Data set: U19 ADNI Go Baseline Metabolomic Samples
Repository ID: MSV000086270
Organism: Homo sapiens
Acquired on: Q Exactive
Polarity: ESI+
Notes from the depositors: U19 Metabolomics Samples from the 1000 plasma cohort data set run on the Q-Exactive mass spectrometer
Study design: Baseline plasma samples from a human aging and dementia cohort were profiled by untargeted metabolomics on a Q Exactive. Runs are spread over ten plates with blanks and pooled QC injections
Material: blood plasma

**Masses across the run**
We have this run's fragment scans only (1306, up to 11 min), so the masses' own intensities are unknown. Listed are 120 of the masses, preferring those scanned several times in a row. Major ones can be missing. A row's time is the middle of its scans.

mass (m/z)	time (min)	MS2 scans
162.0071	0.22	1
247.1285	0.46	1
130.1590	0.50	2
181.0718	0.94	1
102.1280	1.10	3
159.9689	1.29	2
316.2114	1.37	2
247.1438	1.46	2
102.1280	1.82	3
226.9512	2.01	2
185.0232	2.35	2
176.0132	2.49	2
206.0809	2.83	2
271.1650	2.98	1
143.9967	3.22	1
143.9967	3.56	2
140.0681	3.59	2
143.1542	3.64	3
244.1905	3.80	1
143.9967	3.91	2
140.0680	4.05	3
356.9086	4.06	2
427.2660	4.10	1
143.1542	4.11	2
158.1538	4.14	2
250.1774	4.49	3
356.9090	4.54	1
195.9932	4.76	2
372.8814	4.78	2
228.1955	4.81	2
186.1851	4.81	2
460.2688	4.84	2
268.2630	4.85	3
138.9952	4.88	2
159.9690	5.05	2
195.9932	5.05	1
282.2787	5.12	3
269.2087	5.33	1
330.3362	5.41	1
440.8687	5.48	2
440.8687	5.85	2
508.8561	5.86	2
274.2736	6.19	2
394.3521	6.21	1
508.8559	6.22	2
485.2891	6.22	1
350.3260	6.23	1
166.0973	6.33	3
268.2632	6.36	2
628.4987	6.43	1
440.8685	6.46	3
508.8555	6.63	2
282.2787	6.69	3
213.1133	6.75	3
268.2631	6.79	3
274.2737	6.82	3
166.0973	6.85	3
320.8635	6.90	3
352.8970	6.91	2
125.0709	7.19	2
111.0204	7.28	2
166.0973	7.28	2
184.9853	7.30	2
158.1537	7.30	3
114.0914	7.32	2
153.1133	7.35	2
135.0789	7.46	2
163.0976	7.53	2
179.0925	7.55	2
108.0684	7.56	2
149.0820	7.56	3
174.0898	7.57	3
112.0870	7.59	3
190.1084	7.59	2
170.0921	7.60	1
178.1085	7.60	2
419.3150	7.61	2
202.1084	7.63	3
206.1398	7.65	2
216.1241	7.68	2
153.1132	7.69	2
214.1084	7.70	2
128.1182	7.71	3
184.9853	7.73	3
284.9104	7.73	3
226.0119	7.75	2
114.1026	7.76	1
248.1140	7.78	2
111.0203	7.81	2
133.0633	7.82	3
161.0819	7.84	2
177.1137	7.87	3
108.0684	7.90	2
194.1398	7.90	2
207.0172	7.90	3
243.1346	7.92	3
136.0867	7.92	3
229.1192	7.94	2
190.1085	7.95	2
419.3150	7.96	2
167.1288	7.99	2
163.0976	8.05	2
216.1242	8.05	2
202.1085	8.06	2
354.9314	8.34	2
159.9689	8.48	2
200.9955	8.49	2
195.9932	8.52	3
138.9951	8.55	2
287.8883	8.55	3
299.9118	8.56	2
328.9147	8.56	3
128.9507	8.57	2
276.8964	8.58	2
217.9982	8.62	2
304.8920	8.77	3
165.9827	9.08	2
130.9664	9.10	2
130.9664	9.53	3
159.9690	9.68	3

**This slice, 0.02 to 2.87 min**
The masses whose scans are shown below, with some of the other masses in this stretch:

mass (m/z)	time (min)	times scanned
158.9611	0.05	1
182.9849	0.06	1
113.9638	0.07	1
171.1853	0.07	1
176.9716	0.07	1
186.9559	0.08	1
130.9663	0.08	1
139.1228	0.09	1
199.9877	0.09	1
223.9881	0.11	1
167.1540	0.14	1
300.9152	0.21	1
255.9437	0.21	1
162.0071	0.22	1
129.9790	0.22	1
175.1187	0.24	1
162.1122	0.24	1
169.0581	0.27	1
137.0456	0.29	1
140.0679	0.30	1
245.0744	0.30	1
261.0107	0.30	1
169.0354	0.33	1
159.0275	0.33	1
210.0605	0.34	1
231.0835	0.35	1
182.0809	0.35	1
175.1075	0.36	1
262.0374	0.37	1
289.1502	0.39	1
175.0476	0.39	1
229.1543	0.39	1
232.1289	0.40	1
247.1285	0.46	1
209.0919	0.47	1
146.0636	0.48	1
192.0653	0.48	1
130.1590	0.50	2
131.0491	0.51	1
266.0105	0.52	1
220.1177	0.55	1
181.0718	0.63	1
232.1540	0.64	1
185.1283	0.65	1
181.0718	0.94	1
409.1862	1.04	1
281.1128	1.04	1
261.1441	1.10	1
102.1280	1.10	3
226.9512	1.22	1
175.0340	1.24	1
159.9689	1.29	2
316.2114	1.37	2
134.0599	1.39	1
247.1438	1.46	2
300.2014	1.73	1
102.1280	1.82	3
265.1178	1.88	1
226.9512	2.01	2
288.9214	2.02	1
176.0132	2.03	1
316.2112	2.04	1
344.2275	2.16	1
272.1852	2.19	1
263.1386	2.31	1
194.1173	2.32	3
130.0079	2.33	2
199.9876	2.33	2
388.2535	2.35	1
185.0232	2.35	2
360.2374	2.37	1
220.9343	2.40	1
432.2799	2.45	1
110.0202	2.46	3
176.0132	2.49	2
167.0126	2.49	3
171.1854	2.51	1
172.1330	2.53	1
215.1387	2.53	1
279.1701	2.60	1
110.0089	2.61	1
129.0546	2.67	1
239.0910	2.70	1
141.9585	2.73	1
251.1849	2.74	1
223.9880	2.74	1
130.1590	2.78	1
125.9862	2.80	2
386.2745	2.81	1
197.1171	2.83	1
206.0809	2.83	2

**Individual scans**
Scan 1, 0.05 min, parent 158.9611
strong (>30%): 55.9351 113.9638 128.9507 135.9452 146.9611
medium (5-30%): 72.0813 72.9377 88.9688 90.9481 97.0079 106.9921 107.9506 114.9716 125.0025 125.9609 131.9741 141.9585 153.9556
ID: Reads as inorganic or metal-containing ion. (p = 0.80)

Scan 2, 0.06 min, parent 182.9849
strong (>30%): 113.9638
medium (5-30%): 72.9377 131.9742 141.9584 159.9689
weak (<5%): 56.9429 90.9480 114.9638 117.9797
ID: Reads as inorganic or metal-containing ion. (p = 0.80)

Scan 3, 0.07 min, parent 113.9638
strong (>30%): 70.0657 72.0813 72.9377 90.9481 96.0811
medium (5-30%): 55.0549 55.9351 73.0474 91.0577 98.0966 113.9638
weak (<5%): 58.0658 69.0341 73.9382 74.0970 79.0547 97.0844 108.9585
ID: Likely iron adduct ion: FeC2H4NO+. A better scan would help confirm this. (p = 0.95)

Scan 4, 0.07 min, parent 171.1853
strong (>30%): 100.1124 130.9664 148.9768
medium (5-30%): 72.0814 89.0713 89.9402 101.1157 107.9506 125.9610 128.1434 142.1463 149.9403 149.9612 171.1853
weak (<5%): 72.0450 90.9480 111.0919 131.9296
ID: The ion is C10H23N2+. A better scan would help confirm this. Much of the strong signal is not assigned to this ion.

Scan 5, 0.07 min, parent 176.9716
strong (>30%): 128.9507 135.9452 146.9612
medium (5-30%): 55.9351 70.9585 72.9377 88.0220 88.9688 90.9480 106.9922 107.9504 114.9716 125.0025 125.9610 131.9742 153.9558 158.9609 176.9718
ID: Reads as inorganic or metal-containing ion. (p = 0.80)

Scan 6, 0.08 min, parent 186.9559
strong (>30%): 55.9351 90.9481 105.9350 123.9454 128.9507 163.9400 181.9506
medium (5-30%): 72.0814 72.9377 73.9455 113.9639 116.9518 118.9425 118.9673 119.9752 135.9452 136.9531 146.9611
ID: Reads as inorganic or metal-containing ion. (p = 0.80)

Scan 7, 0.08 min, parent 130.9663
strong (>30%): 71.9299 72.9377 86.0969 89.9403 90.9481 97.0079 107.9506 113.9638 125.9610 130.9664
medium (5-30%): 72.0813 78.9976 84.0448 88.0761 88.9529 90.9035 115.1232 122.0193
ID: Likely iron adduct ion: FeC2H5NO2+. (p = 0.97)

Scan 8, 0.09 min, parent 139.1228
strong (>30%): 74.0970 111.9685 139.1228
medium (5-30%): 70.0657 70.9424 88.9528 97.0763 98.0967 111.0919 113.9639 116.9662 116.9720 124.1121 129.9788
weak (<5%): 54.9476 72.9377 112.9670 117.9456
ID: Precursor loses C2H4 to 111.0919, C3H6 to 97.0763. Best ion formula, uncertain: C8H15N2+. This spectrum alone may not be enough to confirm it.

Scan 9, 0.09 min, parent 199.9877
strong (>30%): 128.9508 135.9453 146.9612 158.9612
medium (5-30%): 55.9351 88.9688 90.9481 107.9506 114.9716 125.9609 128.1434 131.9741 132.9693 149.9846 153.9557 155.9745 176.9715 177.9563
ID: Reads as inorganic or metal-containing ion. (p = 0.80)

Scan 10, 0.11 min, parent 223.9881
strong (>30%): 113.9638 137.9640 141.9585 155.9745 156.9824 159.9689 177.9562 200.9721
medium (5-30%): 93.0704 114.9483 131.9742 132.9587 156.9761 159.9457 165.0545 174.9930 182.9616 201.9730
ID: Reads as inorganic or metal-containing ion. (p = 0.80)

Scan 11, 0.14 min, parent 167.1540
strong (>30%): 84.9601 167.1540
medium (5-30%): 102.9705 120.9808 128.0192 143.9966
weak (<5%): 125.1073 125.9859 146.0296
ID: Best ion formula, uncertain: C10H19N2+. This spectrum alone may not be enough to confirm it. Much of the strong signal is not assigned to this ion.

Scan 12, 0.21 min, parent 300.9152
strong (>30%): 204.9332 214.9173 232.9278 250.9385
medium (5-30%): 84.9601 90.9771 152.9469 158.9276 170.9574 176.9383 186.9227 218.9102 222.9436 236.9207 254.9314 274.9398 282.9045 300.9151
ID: Reads as inorganic or metal-containing ion. (p = 0.80)

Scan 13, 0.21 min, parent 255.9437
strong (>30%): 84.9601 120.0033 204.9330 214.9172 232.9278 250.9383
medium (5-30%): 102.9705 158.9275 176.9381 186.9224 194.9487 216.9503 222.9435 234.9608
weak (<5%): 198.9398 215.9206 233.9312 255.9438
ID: Reads as inorganic or metal-containing ion. (p = 0.80)

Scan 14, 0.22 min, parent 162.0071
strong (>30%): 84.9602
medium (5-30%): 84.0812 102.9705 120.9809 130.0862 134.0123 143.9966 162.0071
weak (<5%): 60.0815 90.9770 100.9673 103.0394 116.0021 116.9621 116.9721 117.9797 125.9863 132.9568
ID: Reads as inorganic or metal-containing ion. (p = 0.80)

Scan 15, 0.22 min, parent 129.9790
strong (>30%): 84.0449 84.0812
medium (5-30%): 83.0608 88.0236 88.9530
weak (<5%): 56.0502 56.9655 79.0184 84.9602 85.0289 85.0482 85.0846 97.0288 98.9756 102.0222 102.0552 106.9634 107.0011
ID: Likely nickel adduct ion: NiC3H6NO+. A better scan would help confirm this. (p = 0.90)

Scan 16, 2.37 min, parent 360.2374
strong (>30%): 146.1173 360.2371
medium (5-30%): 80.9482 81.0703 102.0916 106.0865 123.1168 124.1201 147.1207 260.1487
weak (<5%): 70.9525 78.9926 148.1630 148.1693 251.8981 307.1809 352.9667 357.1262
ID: Likely formula C18H33NO6 ([M+H]+, ion C18H34NO6+). A better scan would help confirm this. (p = 0.92)

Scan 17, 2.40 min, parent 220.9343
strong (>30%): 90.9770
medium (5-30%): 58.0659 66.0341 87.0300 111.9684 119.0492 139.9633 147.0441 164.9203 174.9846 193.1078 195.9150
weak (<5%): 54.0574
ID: Reads as inorganic or metal-containing ion. (p = 0.80)

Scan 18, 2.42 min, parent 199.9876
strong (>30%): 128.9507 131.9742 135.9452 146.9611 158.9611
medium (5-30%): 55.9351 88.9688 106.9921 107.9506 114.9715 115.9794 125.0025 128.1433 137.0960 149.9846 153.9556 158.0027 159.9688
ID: Reads as inorganic or metal-containing ion. (p = 0.80)

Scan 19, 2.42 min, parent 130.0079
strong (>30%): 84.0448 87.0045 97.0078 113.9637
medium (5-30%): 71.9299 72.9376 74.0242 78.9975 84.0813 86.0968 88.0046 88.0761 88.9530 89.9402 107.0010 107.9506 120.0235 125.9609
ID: No formula scored well. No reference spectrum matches.

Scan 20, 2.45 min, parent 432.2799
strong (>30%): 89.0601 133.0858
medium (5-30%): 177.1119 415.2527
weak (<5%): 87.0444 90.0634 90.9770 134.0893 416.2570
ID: Likely Nonaethylene glycol, OCCOCCOCCOCCOCCOCCOCCOCCOCCO (C18H38O10, [M+NH4]+). (p = 0.87).
Possible structures for C18H38O10 [M+NH4]+ (probability):
  Nonaethylene glycol, OCCOCCOCCOCCOCCOCCOCCOCCOCCO (0.87)
  none of these (0.13)

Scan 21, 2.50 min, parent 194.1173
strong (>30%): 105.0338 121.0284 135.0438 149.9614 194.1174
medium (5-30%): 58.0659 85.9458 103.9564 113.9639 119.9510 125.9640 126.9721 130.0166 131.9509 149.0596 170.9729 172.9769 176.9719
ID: Precursor loses C2H7N to 149.0596, C3H9N to 135.0438. Likely formula C11H15NO2 ([M+H]+, ion C11H16NO2+).

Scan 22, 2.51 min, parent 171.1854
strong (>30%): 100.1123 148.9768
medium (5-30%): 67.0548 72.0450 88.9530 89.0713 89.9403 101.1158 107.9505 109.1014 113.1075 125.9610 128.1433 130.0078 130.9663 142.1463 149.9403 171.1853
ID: Likely formula C10H22N2 ([M+H]+, ion C10H23N2+). (p = 0.86).
Possible structures for C10H22N2 [M+H]+ (probability):
  N,N,N',N'-tetraethylethene-1,2-diamine, CCN(C=CN(CC)CC)CC (0.17)
  none of these (0.83)

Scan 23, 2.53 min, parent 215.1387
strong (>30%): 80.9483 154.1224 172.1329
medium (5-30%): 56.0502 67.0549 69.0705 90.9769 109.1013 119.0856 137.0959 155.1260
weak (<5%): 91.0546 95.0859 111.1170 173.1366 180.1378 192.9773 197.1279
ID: Precursor loses HNCO to 172.1329. Tentatively Dethiobiotin, CC1NC(=O)NC1CCCCCC(=O)O (C10H18N2O3, [M+H]+). (p = 0.61).
Possible structures for C10H18N2O3 [M+H]+ (probability):
  Dethiobiotin, CC1NC(=O)NC1CCCCCC(=O)O (0.61)
  2-[1-[(carbamoylamino)methyl]cyclohexyl]acetic acid, NC(=O)NCC1(CC(=O)O)CCCCC1 (0.10)
  none of these (0.29)

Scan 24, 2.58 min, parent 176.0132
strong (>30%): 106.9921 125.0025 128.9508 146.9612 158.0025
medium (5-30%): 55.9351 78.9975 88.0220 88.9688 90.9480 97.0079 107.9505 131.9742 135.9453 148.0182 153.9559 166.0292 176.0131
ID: Reads as inorganic or metal-containing ion. A better scan would help confirm this. (p = 0.78)

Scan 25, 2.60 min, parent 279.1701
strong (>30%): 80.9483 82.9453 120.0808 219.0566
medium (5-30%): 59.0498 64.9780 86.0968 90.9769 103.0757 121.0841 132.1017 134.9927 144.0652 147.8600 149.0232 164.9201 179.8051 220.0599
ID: The ion is C15H23N2O3+. A better scan would help confirm this.

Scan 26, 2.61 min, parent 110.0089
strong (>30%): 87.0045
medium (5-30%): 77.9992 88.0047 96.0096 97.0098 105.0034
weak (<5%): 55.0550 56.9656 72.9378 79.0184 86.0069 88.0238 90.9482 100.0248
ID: Likely magnesium adduct ion: MgC3H4NO2+. (p = 0.94)

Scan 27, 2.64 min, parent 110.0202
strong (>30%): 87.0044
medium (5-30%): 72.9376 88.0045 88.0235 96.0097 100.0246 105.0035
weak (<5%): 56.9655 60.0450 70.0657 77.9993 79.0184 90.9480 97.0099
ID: Reads as inorganic or metal-containing ion. (p = 0.91)

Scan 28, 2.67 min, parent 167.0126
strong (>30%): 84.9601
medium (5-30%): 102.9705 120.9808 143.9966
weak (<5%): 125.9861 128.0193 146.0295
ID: Reads as inorganic or metal-containing ion. (p = 0.80)

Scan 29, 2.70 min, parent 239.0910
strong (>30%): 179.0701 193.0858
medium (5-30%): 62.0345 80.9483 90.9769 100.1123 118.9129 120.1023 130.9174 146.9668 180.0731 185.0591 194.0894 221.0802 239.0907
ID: Precursor loses H2O to 221.0802, CH2O2 to 193.0858, C2H4O2 to 179.0701. Likely formula C12H14O5 ([M+H]+, ion C12H15O5+). A better scan would help confirm this. (p = 0.75).
Possible structures for C12H14O5 [M+H]+ (probability):
  3-carboxy-4-methyl-5-propylene-2-furanpropanoic acid, CC=Cc1oc(CCC(=O)O)c(C(=O)O)c1C (0.36)
  3,4-dimethyl-5-carboxyethyl-2-furanacrylic acid, Cc1c(C=CC(=O)O)oc(CCC(=O)O)c1C (0.04)
  none of these (0.60)

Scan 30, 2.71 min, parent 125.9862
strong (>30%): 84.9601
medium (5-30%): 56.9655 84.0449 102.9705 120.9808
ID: Likely calcium adduct ion: CaC3H4NO2+. (p = 0.65)

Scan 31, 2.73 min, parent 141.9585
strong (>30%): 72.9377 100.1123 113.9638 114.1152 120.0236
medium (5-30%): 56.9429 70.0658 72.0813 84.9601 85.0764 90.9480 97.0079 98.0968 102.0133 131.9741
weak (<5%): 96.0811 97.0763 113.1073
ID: Reads as inorganic or metal-containing ion. (p = 0.80)

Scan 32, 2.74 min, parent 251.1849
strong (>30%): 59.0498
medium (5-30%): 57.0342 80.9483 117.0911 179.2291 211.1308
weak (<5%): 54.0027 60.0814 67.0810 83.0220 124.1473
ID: Tentatively Tetrapropylene glycol, CC(O)COC(C)COC(C)COC(C)CO (C12H26O5, [M+H]+). (p = 0.50).
Possible structures for C12H26O5 [M+H]+ (probability):
  Tetrapropylene glycol, CC(O)COC(C)COC(C)COC(C)CO (0.50)
  CC(O)COC(C)COCC(C)OCC(C)O (0.05)
  1-[2-[2-(2-hydroxypropoxy)propoxy]propoxy]propan-2-ol, CC(O)COCC(C)OCC(C)OCC(C)O (0.05)
  CC(O)COCC(C)OC(C)COCC(C)O (0.05)
  none of these (0.35)

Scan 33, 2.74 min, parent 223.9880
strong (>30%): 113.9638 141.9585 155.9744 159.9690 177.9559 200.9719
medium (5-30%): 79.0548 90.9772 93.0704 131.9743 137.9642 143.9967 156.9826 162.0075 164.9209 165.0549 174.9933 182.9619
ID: Reads as inorganic or metal-containing ion. (p = 0.80)

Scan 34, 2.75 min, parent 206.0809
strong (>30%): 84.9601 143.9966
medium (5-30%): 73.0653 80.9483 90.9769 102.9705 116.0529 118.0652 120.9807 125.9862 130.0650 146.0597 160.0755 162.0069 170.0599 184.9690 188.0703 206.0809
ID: Precursor loses H2O to 188.0703, 2 H2O to 170.0599, CH2O2 to 160.0755, C2H4O2 to 146.0597. Best ion formula, uncertain: C11H12NO3+. Much of the strong signal is not assigned to this ion.

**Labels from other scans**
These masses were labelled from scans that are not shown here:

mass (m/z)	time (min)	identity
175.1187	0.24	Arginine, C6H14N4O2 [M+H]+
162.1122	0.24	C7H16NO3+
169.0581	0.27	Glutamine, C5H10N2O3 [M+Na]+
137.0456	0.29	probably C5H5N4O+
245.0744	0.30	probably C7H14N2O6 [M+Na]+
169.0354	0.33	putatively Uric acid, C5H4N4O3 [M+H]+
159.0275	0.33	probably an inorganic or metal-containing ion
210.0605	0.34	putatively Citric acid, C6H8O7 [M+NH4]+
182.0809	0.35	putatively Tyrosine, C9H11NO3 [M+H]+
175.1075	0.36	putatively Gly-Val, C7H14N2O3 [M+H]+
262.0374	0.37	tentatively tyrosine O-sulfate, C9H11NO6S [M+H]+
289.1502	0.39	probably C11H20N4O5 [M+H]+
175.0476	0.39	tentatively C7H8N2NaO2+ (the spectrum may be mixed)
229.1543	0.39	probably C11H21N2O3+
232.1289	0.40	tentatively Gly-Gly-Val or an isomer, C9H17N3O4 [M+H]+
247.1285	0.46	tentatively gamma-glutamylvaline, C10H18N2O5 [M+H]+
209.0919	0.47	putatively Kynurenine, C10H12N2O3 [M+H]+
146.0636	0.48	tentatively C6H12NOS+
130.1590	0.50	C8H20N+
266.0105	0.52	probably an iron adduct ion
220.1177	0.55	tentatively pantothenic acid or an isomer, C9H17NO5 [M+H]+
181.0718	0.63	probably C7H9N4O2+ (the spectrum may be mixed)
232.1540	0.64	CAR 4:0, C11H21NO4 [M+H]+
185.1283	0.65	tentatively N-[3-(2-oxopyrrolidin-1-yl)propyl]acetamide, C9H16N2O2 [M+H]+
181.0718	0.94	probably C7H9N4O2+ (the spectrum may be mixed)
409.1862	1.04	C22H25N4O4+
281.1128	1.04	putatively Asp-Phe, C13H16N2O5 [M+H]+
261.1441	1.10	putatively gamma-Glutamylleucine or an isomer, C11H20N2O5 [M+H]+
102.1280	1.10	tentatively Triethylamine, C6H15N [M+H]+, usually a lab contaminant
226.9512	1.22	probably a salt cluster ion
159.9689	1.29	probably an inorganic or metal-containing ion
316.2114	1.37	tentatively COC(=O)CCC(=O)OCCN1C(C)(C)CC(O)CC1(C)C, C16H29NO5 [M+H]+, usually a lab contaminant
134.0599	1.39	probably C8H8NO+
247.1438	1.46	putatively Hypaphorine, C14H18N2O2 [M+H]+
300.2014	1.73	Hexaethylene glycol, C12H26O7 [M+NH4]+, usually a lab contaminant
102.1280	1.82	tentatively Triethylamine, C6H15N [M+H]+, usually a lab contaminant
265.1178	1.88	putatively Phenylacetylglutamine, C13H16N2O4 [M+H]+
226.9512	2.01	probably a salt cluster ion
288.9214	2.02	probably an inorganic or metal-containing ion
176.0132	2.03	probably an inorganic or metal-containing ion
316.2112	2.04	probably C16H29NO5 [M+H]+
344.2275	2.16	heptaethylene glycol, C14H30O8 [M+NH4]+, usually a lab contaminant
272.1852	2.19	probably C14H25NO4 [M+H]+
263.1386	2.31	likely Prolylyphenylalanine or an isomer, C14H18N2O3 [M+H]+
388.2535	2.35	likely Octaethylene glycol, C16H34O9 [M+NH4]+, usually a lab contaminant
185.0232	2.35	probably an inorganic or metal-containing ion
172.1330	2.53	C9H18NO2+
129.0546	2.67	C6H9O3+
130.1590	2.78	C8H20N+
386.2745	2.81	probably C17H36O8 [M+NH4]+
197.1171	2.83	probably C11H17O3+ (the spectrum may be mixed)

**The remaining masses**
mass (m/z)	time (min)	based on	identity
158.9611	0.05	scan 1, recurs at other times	probably an inorganic or metal-containing ion (perhaps background, or a peak's tail)
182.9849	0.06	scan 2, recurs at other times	probably an inorganic or metal-containing ion (perhaps background, or a peak's tail)
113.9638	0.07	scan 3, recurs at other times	probably an iron adduct ion (perhaps background, or a peak's tail)
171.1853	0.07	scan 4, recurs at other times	probably C10H23N2+ (the spectrum may be mixed) (perhaps background, or a peak's tail)
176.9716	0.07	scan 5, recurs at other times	probably an inorganic or metal-containing ion (perhaps background, or a peak's tail)
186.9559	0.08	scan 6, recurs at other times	probably an inorganic or metal-containing ion (perhaps background, or a peak's tail)
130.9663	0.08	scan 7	probably an iron adduct ion
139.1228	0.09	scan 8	tentatively C8H15N2+
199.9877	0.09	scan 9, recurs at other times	probably an inorganic or metal-containing ion (perhaps background, or a peak's tail)
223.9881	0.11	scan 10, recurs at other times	probably an inorganic or metal-containing ion (perhaps background, or a peak's tail)
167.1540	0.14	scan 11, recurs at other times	tentatively C10H19N2+ (the spectrum may be mixed) (perhaps background, or a peak's tail)
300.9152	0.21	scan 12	probably an inorganic or metal-containing ion
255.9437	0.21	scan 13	probably an inorganic or metal-containing ion
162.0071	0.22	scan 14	probably an inorganic or metal-containing ion
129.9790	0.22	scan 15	probably a nickel adduct ion
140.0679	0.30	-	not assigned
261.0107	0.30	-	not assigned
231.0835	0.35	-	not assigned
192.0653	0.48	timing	probably [M+H-NH3]+ of the molecule that gives 209.0919 (putatively Kynurenine)
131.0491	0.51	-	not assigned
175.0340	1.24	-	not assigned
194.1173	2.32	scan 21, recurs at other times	probably C11H15NO2 [M+H]+ (perhaps background, or a peak's tail)
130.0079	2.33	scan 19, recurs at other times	not assigned (perhaps background, or a peak's tail)
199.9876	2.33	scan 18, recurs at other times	probably an inorganic or metal-containing ion (perhaps background, or a peak's tail)
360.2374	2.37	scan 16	probably C18H33NO6 [M+H]+
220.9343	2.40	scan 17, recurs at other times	probably an inorganic or metal-containing ion (perhaps background, or a peak's tail)
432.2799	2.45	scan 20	likely Nonaethylene glycol, C18H38O10 [M+NH4]+, usually a lab contaminant
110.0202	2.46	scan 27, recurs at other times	probably an inorganic or metal-containing ion (perhaps background, or a peak's tail)
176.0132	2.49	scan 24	probably an inorganic or metal-containing ion
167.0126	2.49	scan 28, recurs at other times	probably an inorganic or metal-containing ion (perhaps background, or a peak's tail)
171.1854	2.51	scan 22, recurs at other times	probably C10H22N2 [M+H]+ (perhaps background, or a peak's tail)
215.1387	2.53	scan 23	tentatively Dethiobiotin, C10H18N2O3 [M+H]+
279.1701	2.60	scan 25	probably C15H23N2O3+
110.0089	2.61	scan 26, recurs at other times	probably a magnesium adduct ion (perhaps background, or a peak's tail)
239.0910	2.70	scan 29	probably C12H14O5 [M+H]+
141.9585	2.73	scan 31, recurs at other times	probably an inorganic or metal-containing ion (perhaps background, or a peak's tail)
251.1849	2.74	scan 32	tentatively Tetrapropylene glycol, C12H26O5 [M+H]+, usually a lab contaminant
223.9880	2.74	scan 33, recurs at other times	probably an inorganic or metal-containing ion (perhaps background, or a peak's tail)
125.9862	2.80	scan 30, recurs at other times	probably a calcium adduct ion (perhaps background, or a peak's tail)
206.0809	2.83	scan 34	tentatively C11H12NO3+ (the spectrum may be mixed)

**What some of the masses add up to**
- At 0.47 min, 2 masses probably come from one molecule, putatively Kynurenine (C10H12N2O3): 209.0919 [M+H]+ and 192.0653 [M+H-NH3]+.